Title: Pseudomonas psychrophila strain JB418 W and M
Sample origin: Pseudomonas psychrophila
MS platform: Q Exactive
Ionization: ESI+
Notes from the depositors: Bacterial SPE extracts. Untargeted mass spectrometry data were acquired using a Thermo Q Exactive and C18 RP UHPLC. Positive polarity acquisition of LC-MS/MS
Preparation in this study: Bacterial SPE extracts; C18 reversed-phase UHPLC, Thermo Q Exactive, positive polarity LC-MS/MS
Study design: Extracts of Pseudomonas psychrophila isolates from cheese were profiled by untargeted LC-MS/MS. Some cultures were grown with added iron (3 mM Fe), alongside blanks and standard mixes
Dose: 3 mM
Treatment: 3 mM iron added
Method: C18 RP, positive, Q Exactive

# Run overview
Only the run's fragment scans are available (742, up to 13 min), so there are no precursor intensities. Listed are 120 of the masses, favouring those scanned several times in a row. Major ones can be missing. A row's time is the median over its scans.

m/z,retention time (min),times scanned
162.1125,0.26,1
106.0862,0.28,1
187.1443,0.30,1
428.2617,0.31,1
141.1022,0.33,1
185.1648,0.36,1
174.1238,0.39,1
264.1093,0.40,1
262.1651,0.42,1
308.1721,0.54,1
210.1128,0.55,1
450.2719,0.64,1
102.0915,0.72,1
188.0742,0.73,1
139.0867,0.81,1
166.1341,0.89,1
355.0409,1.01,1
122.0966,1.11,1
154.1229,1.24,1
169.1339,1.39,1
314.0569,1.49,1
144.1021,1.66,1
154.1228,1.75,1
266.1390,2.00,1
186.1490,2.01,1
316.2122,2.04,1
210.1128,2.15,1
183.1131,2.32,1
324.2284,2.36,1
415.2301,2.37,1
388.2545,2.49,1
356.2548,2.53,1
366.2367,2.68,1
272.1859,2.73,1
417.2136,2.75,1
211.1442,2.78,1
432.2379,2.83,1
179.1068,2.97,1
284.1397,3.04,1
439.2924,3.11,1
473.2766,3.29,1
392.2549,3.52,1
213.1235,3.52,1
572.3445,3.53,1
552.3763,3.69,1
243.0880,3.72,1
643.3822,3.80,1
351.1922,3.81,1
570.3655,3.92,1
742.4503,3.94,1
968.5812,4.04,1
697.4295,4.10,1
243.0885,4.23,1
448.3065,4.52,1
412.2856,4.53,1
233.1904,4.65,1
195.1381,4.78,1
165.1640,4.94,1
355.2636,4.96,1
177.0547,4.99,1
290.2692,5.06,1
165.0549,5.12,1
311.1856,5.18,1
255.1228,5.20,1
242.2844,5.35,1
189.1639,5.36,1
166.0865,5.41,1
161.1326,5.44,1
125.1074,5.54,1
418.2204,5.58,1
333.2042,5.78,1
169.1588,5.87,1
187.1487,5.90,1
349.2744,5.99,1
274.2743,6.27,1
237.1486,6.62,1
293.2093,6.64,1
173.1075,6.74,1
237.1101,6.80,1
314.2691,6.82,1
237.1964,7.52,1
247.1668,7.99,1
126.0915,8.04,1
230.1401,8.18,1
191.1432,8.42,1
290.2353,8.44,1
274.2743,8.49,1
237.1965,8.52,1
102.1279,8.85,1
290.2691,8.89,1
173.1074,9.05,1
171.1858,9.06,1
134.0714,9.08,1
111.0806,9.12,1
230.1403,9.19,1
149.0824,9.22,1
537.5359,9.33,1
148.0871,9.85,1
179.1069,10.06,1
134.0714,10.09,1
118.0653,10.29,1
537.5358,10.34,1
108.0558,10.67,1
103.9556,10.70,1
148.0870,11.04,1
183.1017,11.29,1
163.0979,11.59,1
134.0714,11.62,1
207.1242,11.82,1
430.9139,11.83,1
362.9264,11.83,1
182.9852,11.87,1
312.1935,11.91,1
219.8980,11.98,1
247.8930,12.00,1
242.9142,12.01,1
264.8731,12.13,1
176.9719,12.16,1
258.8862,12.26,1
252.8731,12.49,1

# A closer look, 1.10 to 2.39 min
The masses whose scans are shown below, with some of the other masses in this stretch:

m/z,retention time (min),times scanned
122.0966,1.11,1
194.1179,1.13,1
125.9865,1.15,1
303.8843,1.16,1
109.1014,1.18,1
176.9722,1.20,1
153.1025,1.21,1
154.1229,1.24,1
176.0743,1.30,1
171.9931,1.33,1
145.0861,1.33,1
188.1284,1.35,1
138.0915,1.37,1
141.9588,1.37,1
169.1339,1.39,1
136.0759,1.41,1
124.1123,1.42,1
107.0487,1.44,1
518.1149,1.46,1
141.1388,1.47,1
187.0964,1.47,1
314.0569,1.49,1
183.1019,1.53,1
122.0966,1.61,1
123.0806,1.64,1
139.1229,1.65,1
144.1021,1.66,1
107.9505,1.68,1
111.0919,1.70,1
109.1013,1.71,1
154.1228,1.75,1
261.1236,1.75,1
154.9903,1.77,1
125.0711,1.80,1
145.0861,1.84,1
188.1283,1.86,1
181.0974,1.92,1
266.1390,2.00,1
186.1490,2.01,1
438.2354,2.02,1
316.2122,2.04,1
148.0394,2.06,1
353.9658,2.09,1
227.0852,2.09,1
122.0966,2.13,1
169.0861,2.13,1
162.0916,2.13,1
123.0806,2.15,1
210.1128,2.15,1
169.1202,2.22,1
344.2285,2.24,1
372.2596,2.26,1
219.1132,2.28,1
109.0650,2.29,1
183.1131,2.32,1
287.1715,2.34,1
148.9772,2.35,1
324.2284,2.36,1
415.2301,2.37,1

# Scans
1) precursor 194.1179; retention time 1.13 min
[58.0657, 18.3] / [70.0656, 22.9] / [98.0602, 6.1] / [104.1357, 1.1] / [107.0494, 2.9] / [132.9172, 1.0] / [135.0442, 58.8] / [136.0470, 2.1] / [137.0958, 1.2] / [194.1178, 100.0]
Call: [M]+ of C11H16NO2; best candidate, uncertain: (4-carboxyphenyl)methyl-trimethylazanium, C[N+](C)(C)Cc1ccc(C(=O)O)cc1. Confidence 0.55.
Peaks:
- m/z 58.0657 C3H8N+
- m/z 70.0656 C4H8N+
- m/z 98.0602 C5H8NO+
- m/z 107.0494 C7H7O+
- m/z 135.0442 C8H7O2+
- m/z 194.1178 C11H16NO2+ precursor
Ranked candidates for C11H16NO2 [M]+:
- (4-carboxyphenyl)methyl-trimethylazanium, C[N+](C)(C)Cc1ccc(C(=O)O)cc1: 55%
- (3-carboxyphenyl)methyl-trimethylazanium, C[N+](C)(C)Cc1cccc(C(=O)O)c1: 6%
- not listed: 39%

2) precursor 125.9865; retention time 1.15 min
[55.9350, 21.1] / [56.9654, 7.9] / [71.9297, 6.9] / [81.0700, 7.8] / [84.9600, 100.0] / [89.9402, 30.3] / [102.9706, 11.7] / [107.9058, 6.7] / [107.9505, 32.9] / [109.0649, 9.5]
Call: Likely inorganic or metal-containing ion. Confidence 0.80.

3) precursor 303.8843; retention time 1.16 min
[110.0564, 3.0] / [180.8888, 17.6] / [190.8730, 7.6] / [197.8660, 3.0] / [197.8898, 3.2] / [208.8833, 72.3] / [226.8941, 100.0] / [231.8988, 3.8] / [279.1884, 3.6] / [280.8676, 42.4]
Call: Likely inorganic or metal-containing ion. Confidence 0.80.

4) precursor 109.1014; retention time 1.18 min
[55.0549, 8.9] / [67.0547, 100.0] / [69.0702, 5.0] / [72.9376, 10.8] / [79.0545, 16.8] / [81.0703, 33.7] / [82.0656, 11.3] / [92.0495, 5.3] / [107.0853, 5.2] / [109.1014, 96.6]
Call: Ion formula C8H13+; adduct and structure open. Confidence 1.00.
Peaks:
- m/z 55.0549 C4H7+
- m/z 67.0547 C5H7+
- m/z 69.0702 C5H9+
- m/z 79.0545 C6H7+
- m/z 81.0703 C6H9+
- m/z 109.1014 C8H13+ precursor

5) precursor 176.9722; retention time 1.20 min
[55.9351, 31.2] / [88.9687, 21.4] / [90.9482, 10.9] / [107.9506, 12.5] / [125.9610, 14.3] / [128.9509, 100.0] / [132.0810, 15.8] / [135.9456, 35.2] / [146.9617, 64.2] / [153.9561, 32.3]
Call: Likely inorganic or metal-containing ion. Confidence 0.80.

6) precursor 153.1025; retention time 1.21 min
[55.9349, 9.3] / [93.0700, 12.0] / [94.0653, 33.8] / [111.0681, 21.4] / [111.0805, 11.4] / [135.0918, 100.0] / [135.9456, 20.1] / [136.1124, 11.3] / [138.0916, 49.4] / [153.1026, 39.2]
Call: Tentative composition C8H13N2O+. Confidence 0.86.
Peaks:
- m/z 93.0700 C7H9+
- m/z 94.0653 C6H8N+
- m/z 111.0805 C7H11O+
- m/z 135.0918 C8H11N2+
- m/z 153.1026 C8H13N2O+ precursor

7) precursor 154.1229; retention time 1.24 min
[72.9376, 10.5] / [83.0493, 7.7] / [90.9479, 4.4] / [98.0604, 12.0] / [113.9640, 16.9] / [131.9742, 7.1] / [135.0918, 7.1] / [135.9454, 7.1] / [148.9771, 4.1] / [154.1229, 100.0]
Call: Tentative composition C9H16NO+.

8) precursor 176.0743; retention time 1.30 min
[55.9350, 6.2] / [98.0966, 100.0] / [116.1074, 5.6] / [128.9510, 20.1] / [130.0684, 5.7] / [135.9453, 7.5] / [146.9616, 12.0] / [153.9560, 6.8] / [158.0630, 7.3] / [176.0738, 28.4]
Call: Ion formula C7H14NO2S+; adduct and structure open. Confidence 0.94.
Peaks:
- m/z 98.0966 C6H12N+
- m/z 116.1074 C6H14NO+
- m/z 130.0684 C6H12NS+
- m/z 158.0630 C7H12NOS+
- m/z 176.0738 C7H14NO2S+ precursor

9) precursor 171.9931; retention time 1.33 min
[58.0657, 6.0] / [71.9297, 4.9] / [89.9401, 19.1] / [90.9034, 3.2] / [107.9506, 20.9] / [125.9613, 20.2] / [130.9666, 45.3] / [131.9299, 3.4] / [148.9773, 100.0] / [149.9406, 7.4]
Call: Likely inorganic or metal-containing ion. Confidence 0.80.

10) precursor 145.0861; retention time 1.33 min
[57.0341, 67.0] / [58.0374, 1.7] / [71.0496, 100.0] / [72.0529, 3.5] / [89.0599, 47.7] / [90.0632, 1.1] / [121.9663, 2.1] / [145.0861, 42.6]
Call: Ion formula C7H13O3+; adduct and structure open. Confidence 1.00.
Peaks:
- m/z 57.0341 C3H5O+
- m/z 71.0496 C4H7O+
- m/z 89.0599 C4H9O2+
- m/z 145.0861 C7H13O3+ precursor

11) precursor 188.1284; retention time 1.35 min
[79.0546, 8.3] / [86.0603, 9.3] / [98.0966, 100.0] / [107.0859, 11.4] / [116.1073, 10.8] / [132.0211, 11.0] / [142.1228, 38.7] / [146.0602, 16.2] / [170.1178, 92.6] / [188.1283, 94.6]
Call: Ion formula C9H18NO3+; adduct and structure open. Confidence 1.00.
Peaks:
- m/z 79.0546 C6H7+
- m/z 86.0603 C4H8NO+
- m/z 98.0966 C6H12N+
- m/z 107.0859 C8H11+
- m/z 116.1073 C6H14NO+
- m/z 142.1228 C8H16NO+
- m/z 170.1178 C9H16NO2+
- m/z 188.1283 C9H18NO3+ precursor

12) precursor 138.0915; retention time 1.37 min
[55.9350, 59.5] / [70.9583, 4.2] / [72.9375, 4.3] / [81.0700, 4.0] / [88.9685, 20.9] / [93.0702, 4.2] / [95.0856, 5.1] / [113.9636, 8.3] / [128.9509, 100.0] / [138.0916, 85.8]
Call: Likely inorganic or metal-containing ion. Confidence 0.80.

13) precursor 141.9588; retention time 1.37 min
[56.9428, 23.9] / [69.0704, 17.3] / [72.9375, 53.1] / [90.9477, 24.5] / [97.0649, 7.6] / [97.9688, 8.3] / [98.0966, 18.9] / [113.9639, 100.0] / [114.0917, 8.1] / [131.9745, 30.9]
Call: Likely inorganic or metal-containing ion. Confidence 0.80.

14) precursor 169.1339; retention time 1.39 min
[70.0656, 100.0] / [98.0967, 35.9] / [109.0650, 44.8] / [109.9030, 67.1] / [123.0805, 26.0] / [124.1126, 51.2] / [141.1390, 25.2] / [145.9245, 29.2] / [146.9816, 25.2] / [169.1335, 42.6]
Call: Ion formula C9H17N2O+; adduct and structure open. Confidence 0.98. Class: Carboxylic acids and derivatives. This scan alone may not settle the call.
Peaks:
- m/z 70.0656 C4H8N+
- m/z 98.0967 C6H12N+
- m/z 109.0650 C7H9O+
- m/z 123.0805 C8H11O+
- m/z 124.1126 C8H14N+
- m/z 141.1390 C8H17N2+
- m/z 169.1335 C9H17N2O+ precursor

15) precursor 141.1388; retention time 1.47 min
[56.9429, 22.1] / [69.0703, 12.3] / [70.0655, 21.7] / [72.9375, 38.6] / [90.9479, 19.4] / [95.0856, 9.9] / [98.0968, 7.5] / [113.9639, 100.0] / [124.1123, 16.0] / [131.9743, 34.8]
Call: Tentative composition C8H17N2+. Some main peaks are unassigned, so the spectrum may be mixed.

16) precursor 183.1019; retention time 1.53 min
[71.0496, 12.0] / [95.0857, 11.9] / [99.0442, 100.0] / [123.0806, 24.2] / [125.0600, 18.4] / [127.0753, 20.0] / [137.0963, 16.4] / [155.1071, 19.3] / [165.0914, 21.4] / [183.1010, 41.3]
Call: Ion formula C10H15O3+; adduct and structure open. Confidence 1.00.
Peaks:
- m/z 71.0496 C4H7O+
- m/z 95.0857 C7H11+
- m/z 99.0442 C5H7O2+
- m/z 123.0806 C8H11O+
- m/z 125.0600 C7H9O2+
- m/z 127.0753 C7H11O2+
- m/z 137.0963 C9H13O+
- m/z 155.1071 C9H15O2+
- m/z 165.0914 C10H13O2+
- m/z 183.1010 C10H15O3+ precursor

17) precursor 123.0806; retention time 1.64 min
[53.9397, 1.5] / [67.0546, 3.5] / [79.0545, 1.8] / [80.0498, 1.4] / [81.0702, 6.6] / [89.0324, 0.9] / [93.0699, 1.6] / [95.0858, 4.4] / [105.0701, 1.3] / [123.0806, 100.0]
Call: Ion formula C8H11O+; adduct and structure open. Confidence 1.00.
Peaks:
- m/z 67.0546 C5H7+
- m/z 79.0545 C6H7+
- m/z 81.0702 C6H9+
- m/z 93.0699 C7H9+
- m/z 95.0858 C7H11+
- m/z 105.0701 C8H9+
- m/z 123.0806 C8H11O+ precursor

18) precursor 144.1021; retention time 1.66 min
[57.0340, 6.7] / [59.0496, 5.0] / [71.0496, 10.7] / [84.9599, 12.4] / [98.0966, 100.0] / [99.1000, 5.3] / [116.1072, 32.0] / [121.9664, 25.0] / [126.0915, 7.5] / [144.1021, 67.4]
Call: Ion formula C7H14NO2+; adduct and structure open. Confidence 1.00.
Peaks:
- m/z 57.0340 C3H5O+
- m/z 59.0496 C3H7O+
- m/z 71.0496 C4H7O+
- m/z 98.0966 C6H12N+
- m/z 116.1072 C6H14NO+
- m/z 126.0915 C7H12NO+
- m/z 144.1021 C7H14NO2+ precursor

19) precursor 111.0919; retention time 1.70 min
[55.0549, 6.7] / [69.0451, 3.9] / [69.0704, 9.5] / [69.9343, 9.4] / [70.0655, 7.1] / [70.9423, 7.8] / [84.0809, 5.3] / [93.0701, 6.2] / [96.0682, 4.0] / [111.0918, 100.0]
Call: Ion formula C6H11N2+; adduct and structure open. Confidence 0.99.
Peaks:
- m/z 55.0549 C4H7+
- m/z 69.0451 C3H5N2+
- m/z 69.0704 C5H9+
- m/z 70.0655 C4H8N+
- m/z 84.0809 C5H10N+
- m/z 111.0918 C6H11N2+ precursor

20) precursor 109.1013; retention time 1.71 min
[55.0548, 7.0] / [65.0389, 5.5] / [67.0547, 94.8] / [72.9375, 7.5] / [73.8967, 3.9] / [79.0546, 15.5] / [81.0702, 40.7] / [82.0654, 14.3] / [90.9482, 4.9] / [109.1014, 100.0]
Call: Ion formula C8H13+; adduct and structure open. Confidence 1.00.
Peaks:
- m/z 55.0548 C4H7+
- m/z 65.0389 C5H5+
- m/z 67.0547 C5H7+
- m/z 79.0546 C6H7+
- m/z 81.0702 C6H9+
- m/z 109.1014 C8H13+ precursor

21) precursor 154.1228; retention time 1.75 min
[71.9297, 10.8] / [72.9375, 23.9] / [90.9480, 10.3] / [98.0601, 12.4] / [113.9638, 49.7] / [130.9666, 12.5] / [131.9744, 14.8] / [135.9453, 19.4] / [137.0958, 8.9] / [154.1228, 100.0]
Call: Tentative composition C9H16NO+. Some main peaks are unassigned, so the spectrum may be mixed.

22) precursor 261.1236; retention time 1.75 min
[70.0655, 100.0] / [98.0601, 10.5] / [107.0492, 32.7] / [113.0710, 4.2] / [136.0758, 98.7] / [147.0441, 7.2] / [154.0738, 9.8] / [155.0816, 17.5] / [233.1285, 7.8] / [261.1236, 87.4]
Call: cyclo(tyrosyl-prolyl), C14H16N2O3, [M+H]+, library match (level 2). SMILES O=C1C(Cc2ccc(O)cc2)N=C(O)C2CCCN12. Class: Carboxylic acids and derivatives.
Peaks:
- m/z 70.0655 C4H8N+ pyrrolinium (proline/pyrrolidine immonium)
- m/z 98.0601 C5H8NO+
- m/z 107.0492 C7H7O+ hydroxybenzyl
- m/z 113.0710 C5H9N2O+
- m/z 136.0758 C8H10NO+ tyrosine immonium
- m/z 147.0441 C9H7O2+
- m/z 155.0816 C7H11N2O2+ (piece *C1N=C(O)C2CCCN2C1=O)
- m/z 233.1285 C13H17N2O2+
- m/z 261.1236 C14H17N2O3+ precursor

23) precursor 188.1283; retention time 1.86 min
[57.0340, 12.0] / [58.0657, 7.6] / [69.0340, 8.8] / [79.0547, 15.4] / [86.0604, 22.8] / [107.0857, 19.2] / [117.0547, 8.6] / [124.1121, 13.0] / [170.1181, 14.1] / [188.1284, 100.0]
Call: Ion formula C9H18NO3+; adduct and structure open. Confidence 1.00.
Peaks:
- m/z 57.0340 C3H5O+
- m/z 58.0657 C3H8N+
- m/z 69.0340 C4H5O+
- m/z 79.0547 C6H7+
- m/z 86.0604 C4H8NO+
- m/z 107.0857 C8H11+
- m/z 117.0547 C5H9O3+
- m/z 124.1121 C8H14N+
- m/z 170.1181 C9H16NO2+
- m/z 188.1284 C9H18NO3+ precursor

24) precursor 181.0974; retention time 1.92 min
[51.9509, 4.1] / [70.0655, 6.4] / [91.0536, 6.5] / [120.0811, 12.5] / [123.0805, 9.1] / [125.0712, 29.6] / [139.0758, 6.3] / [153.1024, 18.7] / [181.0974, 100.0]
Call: Ion formula C9H13N2O2+; adduct and structure open. Confidence 0.96. Class: Carboxylic acids and derivatives.
Peaks:
- m/z 70.0655 C4H8N+
- m/z 91.0536 C7H7+
- m/z 120.0811 C8H10N+
- m/z 123.0805 C8H11O+
- m/z 125.0712 C6H9N2O+
- m/z 139.0758 C8H11O2+
- m/z 153.1024 C8H13N2O+
- m/z 181.0974 C9H13N2O2+ precursor

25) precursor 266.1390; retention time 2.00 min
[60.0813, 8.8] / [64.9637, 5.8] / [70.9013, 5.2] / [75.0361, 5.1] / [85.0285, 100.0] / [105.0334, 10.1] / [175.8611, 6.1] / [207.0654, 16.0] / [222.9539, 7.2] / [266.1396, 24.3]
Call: Ion formula C14H20NO4+; adduct and structure open. Confidence 1.00.
Peaks:
- m/z 60.0813 C3H10N+
- m/z 85.0285 C4H5O2+
- m/z 105.0334 C7H5O+
- m/z 207.0654 C11H11O4+
- m/z 266.1396 C14H20NO4+ precursor

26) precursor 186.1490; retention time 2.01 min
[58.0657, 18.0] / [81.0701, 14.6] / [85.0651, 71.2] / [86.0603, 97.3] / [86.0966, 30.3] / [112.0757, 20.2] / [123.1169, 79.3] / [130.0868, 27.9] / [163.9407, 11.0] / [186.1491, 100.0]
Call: Ion formula C10H20NO2+; adduct and structure open. Confidence 1.00.
Peaks:
- m/z 58.0657 C3H8N+
- m/z 81.0701 C6H9+
- m/z 85.0651 C5H9O+
- m/z 86.0603 C4H8NO+
- m/z 86.0966 C5H12N+
- m/z 112.0757 C6H10NO+
- m/z 123.1169 C9H15+
- m/z 130.0868 C6H12NO2+
- m/z 186.1491 C10H20NO2+ precursor

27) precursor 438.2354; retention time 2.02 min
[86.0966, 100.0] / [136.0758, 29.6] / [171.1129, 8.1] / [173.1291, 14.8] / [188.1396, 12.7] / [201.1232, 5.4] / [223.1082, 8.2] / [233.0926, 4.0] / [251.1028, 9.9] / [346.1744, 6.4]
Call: Ion C20H32N5O6+, likely [M+H]+ of C20H31N5O6; structure open. Confidence 1.00. Class: Polypeptides.
Peaks:
- m/z 86.0966 C5H12N+
- m/z 136.0758 C8H10NO+
- m/z 171.1129 C8H15N2O2+
- m/z 173.1291 C8H17N2O2+
- m/z 188.1396 C8H18N3O2+
- m/z 201.1232 C9H17N2O3+
- m/z 223.1082 C11H15N2O3+
- m/z 251.1028 C12H15N2O4+

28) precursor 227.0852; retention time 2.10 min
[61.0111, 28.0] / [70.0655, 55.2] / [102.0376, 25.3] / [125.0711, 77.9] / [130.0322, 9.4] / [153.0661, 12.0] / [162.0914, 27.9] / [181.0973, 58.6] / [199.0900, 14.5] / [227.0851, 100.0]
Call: Tentative composition C10H15N2O2S+. Confidence 0.61.
Peaks:
- m/z 61.0111 C2H5S+
- m/z 70.0655 C4H8N+
- m/z 102.0376 C4H8NS+
- m/z 125.0711 C6H9N2O+
- m/z 130.0322 C5H8NOS+
- m/z 153.0661 C7H9N2O2+
- m/z 162.0914 C10H12NO+
- m/z 181.0973 C9H13N2O2+
- m/z 199.0900 C9H15N2OS+
- m/z 227.0851 C10H15N2O2S+ precursor

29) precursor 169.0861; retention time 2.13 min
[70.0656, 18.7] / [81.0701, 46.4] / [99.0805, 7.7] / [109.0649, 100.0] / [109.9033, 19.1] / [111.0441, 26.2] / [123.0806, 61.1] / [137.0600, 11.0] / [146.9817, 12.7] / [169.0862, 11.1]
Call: Ion C9H13O3+; neutral C9H12O3, RDBE 4; structure open.
Peaks:
- m/z 81.0701 C6H9+
- m/z 99.0805 C6H11O+
- m/z 109.0649 C7H9O+
- m/z 111.0441 C6H7O2+
- m/z 123.0806 C8H11O+
- m/z 137.0600 C8H9O2+
- m/z 169.0862 C9H13O3+ precursor

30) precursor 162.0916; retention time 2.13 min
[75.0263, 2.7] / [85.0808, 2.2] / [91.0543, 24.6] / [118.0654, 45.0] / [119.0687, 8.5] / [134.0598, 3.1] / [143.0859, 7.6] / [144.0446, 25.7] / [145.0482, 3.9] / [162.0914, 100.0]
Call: Ion formula C10H12NO+; adduct and structure open. Confidence 0.99.
Peaks:
- m/z 91.0543 C7H7+
- m/z 118.0654 C8H8N+
- m/z 134.0598 C8H8NO+
- m/z 162.0914 C10H12NO+ precursor

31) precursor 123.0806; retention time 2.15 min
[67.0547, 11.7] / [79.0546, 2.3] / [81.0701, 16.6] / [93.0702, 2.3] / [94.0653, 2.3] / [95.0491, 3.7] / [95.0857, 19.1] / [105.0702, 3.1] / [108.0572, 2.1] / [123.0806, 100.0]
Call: Ion formula C8H11O+; adduct and structure open. Confidence 1.00. Class: Phenols.
Peaks:
- m/z 67.0547 C5H7+
- m/z 79.0546 C6H7+
- m/z 81.0701 C6H9+
- m/z 93.0702 C7H9+
- m/z 95.0491 C6H7O+
- m/z 95.0857 C7H11+
- m/z 105.0702 C8H9+
- m/z 108.0572 C7H8O+•
- m/z 123.0806 C8H11O+ precursor

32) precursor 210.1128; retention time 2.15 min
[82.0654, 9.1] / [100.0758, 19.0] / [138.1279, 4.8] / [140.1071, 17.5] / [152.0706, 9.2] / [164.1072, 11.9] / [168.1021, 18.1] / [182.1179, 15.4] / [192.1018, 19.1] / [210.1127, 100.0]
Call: Ion formula C11H16NO3+; adduct and structure open. Confidence 0.99.
Peaks:
- m/z 82.0654 C5H8N+
- m/z 100.0758 C5H10NO+
- m/z 138.1279 C9H16N+
- m/z 140.1071 C8H14NO+
- m/z 152.0706 C8H10NO2+
- m/z 164.1072 C10H14NO+
- m/z 168.1021 C9H14NO2+
- m/z 182.1179 C10H16NO2+
- m/z 192.1018 C11H14NO2+
- m/z 210.1127 C11H16NO3+ precursor

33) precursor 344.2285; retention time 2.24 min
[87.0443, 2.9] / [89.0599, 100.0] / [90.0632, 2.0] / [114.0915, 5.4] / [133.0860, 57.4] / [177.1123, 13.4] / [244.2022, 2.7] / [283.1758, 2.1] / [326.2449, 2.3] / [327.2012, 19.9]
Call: [M+NH4]+ of C14H30O8: heptaethylene glycol, OCCOCCOCCOCCOCCOCCOCCO. Confidence 0.96. Class: Organooxygen compounds.
Peaks:
- m/z 89.0599 C4H9O2+ (piece *CCOCCO)
- m/z 133.0860 C6H13O3+ (piece *CCOCCOCCO)
- m/z 177.1123 C8H17O4+ (piece *CCOCCOCCOCCO)
- m/z 327.2012 C14H31O8+
Ranked candidates for C14H30O8 [M+NH4]+:
- heptaethylene glycol, OCCOCCOCCOCCOCCOCCOCCO: 96%
- not listed: 4%

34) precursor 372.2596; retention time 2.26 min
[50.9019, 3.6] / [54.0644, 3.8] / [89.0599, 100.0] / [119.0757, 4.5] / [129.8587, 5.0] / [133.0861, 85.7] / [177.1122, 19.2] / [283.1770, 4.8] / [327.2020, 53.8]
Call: Ion C16H38NO8+, likely [M+NH4]+ of C16H34O8; structure open. Confidence 0.94. Class: Organooxygen compounds.
Peaks:
- m/z 89.0599 C4H9O2+
- m/z 133.0861 C6H13O3+
- m/z 177.1122 C8H17O4+
- m/z 327.2020 C14H31O8+
Ranked candidates for C16H34O8 [M+NH4]+:
- CCOCCOCCOCCOCCOCCOCCOCCO: 20%
- not listed: 80%

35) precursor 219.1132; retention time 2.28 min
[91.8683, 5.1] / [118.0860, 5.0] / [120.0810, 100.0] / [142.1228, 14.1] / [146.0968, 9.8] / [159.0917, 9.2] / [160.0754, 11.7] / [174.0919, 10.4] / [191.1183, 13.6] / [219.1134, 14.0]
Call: Ion C12H15N2O2+, likely [M+H]+ of C12H14N2O2; structure open. Confidence 0.87. Class: Carboxylic acids and derivatives.
Peaks:
- m/z 120.0810 C8H10N+
- m/z 146.0968 C10H12N+
- m/z 159.0917 C10H11N2+
- m/z 160.0754 C10H10NO+
- m/z 174.0919 C11H12NO+
- m/z 191.1183 C11H15N2O+
- m/z 219.1134 C12H15N2O2+ precursor
Ranked candidates for C12H14N2O2 [M+H]+:
- Cyclo(L-Phe-Ala), CC1NC(=O)C(Cc2ccccc2)NC1=O: 31%
- not listed: 69%

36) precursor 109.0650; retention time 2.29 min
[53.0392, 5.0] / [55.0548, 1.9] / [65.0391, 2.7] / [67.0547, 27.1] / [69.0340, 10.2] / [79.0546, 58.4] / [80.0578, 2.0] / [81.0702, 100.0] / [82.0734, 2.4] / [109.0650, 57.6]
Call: Ion formula C7H9O+; adduct and structure open. Confidence 1.00.
Peaks:
- m/z 53.0392 C4H5+
- m/z 67.0547 C5H7+
- m/z 69.0340 C4H5O+
- m/z 79.0546 C6H7+
- m/z 81.0702 C6H9+
- m/z 109.0650 C7H9O+ precursor

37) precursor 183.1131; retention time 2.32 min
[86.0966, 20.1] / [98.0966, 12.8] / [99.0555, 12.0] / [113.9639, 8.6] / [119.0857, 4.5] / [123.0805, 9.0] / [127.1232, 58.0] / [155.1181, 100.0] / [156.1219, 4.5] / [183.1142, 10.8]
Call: Ion formula C9H15N2O2+; adduct and structure open. Confidence 0.97. Class: Carboxylic acids and derivatives.
Peaks:
- m/z 86.0966 C5H12N+
- m/z 98.0966 C6H12N+
- m/z 99.0555 C4H7N2O+
- m/z 123.0805 C8H11O+
- m/z 127.1232 C7H15N2+
- m/z 155.1181 C8H15N2O+
- m/z 183.1142 C9H15N2O2+ precursor
Ranked candidates for C9H14N2O2 [M+H]+:
- Cyclo(dehydroala-Leu), C=C1NC(=O)C(CC(C)C)NC1=O: 22%
- Cyclo-(dehydroAla-Ile), C=C1NC(=O)C(C(C)CC)NC1=O: 4%
- not listed: 74%

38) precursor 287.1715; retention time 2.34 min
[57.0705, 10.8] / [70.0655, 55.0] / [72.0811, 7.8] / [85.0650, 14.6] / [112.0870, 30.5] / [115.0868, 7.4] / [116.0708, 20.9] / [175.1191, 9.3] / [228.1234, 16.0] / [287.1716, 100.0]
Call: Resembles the [M+H]+ spectrum of Arg-C5:0 (CCCCC(=O)NC(CCCNC(=N)N)C(=O)O, m/z 259.1765); the precursor differs by +CO. (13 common, 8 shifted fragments) Ion C12H23N4O4+, neutral C12H22N4O4. The link is tentative.
Peaks:
- m/z 57.0705 C4H9+
- m/z 70.0655 C4H8N+
- m/z 72.0811 C4H10N+
- m/z 85.0650 C5H9O+
- m/z 112.0870 C5H10N3+
- m/z 115.0868 C5H11N2O+
- m/z 116.0708 C5H10NO2+
- m/z 175.1191 C6H15N4O2+
- m/z 228.1234 C11H18NO4+
- m/z 287.1716 C12H23N4O4+ precursor

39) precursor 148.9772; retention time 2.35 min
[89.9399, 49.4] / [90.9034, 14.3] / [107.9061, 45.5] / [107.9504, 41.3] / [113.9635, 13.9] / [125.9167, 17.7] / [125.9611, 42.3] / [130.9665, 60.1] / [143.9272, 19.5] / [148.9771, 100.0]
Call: Likely inorganic or metal-containing ion. Confidence 0.80.

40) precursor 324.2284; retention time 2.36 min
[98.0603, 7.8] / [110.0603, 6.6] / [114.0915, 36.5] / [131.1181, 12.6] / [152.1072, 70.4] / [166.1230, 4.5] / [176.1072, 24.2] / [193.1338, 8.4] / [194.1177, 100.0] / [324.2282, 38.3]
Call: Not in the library, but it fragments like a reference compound (CC(=O)NCCCCNCc1ccco1) offset by +113.0841 = +C6H11NO. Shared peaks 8, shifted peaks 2. Ion C17H30N3O3+, neutral C17H29N3O3. Reads as a leucine or isoleucine residue added. The formula is firmer than the structure.
Peaks:
- m/z 98.0603 C5H8NO+
- m/z 110.0603 C6H8NO+
- m/z 114.0915 C6H12NO+
- m/z 131.1181 C6H15N2O+
- m/z 152.1072 C9H14NO+
- m/z 166.1230 C10H16NO+
- m/z 193.1338 C11H17N2O+
- m/z 194.1177 C11H16NO2+
- m/z 324.2282 C17H30N3O3+ precursor

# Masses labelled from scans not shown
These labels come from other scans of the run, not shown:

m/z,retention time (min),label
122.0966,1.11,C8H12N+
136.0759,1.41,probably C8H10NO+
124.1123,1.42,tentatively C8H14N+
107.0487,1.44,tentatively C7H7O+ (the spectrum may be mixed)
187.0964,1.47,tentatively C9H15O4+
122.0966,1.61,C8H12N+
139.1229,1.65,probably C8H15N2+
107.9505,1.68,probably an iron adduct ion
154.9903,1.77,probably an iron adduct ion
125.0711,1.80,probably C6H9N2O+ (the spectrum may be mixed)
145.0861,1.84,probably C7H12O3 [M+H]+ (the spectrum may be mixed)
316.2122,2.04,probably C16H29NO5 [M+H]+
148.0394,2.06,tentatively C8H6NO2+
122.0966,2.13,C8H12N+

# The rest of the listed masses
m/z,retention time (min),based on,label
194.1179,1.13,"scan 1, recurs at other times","tentatively (4-carboxyphenyl)methyl-trimethylazanium, C11H16NO2 [M]+, usually a lab contaminant (perhaps background, or a peak's tail)"
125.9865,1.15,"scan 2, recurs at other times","probably an inorganic or metal-containing ion (perhaps background, or a peak's tail)"
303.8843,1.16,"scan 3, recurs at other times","probably an inorganic or metal-containing ion (perhaps background, or a peak's tail)"
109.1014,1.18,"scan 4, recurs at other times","C8H13+ (perhaps background, or a peak's tail)"
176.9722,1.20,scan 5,probably an inorganic or metal-containing ion
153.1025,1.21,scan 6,tentatively C8H13N2O+
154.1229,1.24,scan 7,tentatively C9H16NO+
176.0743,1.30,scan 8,C7H14NO2S+
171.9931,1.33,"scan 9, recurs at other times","probably an inorganic or metal-containing ion (perhaps background, or a peak's tail)"
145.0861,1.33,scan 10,C7H13O3+
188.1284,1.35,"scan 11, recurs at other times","C9H18NO3+ (perhaps background, or a peak's tail)"
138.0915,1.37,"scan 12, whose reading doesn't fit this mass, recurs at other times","not assigned (perhaps background, or a peak's tail)"
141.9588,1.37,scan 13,probably an inorganic or metal-containing ion
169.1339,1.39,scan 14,probably C9H17N2O+
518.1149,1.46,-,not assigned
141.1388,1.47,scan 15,tentatively C8H17N2+ (the spectrum may be mixed)
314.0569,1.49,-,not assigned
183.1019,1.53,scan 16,C10H15O3+
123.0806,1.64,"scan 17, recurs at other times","C8H11O+ (perhaps background, or a peak's tail)"
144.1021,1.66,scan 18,C7H14NO2+
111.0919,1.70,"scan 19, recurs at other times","C6H11N2+ (perhaps background, or a peak's tail)"
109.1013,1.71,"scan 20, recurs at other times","C8H13+ (perhaps background, or a peak's tail)"
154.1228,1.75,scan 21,tentatively C9H16NO+ (the spectrum may be mixed)
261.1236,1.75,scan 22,"putatively cyclo(tyrosyl-prolyl), C14H16N2O3 [M+H]+"
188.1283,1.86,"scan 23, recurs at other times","C9H18NO3+ (perhaps background, or a peak's tail)"
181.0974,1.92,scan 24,C9H13N2O2+
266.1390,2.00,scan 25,C14H20NO4+
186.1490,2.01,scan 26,C10H20NO2+
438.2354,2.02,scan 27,probably C20H31N5O6 [M+H]+
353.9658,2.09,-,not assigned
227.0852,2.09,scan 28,tentatively C10H15N2O2S+
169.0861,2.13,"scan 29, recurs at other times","C9H13O3+ (perhaps background, or a peak's tail)"
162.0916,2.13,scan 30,C10H12NO+
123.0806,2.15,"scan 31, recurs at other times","C8H11O+ (perhaps background, or a peak's tail)"
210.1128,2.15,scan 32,C11H16NO3+
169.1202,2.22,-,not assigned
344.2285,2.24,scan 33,"heptaethylene glycol, C14H30O8 [M+NH4]+, usually a lab contaminant"
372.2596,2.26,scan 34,probably C16H34O8 [M+NH4]+
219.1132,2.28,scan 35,probably C12H14N2O2 [M+H]+
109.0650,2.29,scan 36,C7H9O+
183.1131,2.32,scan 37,C9H15N2O2+
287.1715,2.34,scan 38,probably C12H22N4O4 [M+H]+
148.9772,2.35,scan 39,probably an inorganic or metal-containing ion
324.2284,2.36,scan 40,C17H30N3O3+
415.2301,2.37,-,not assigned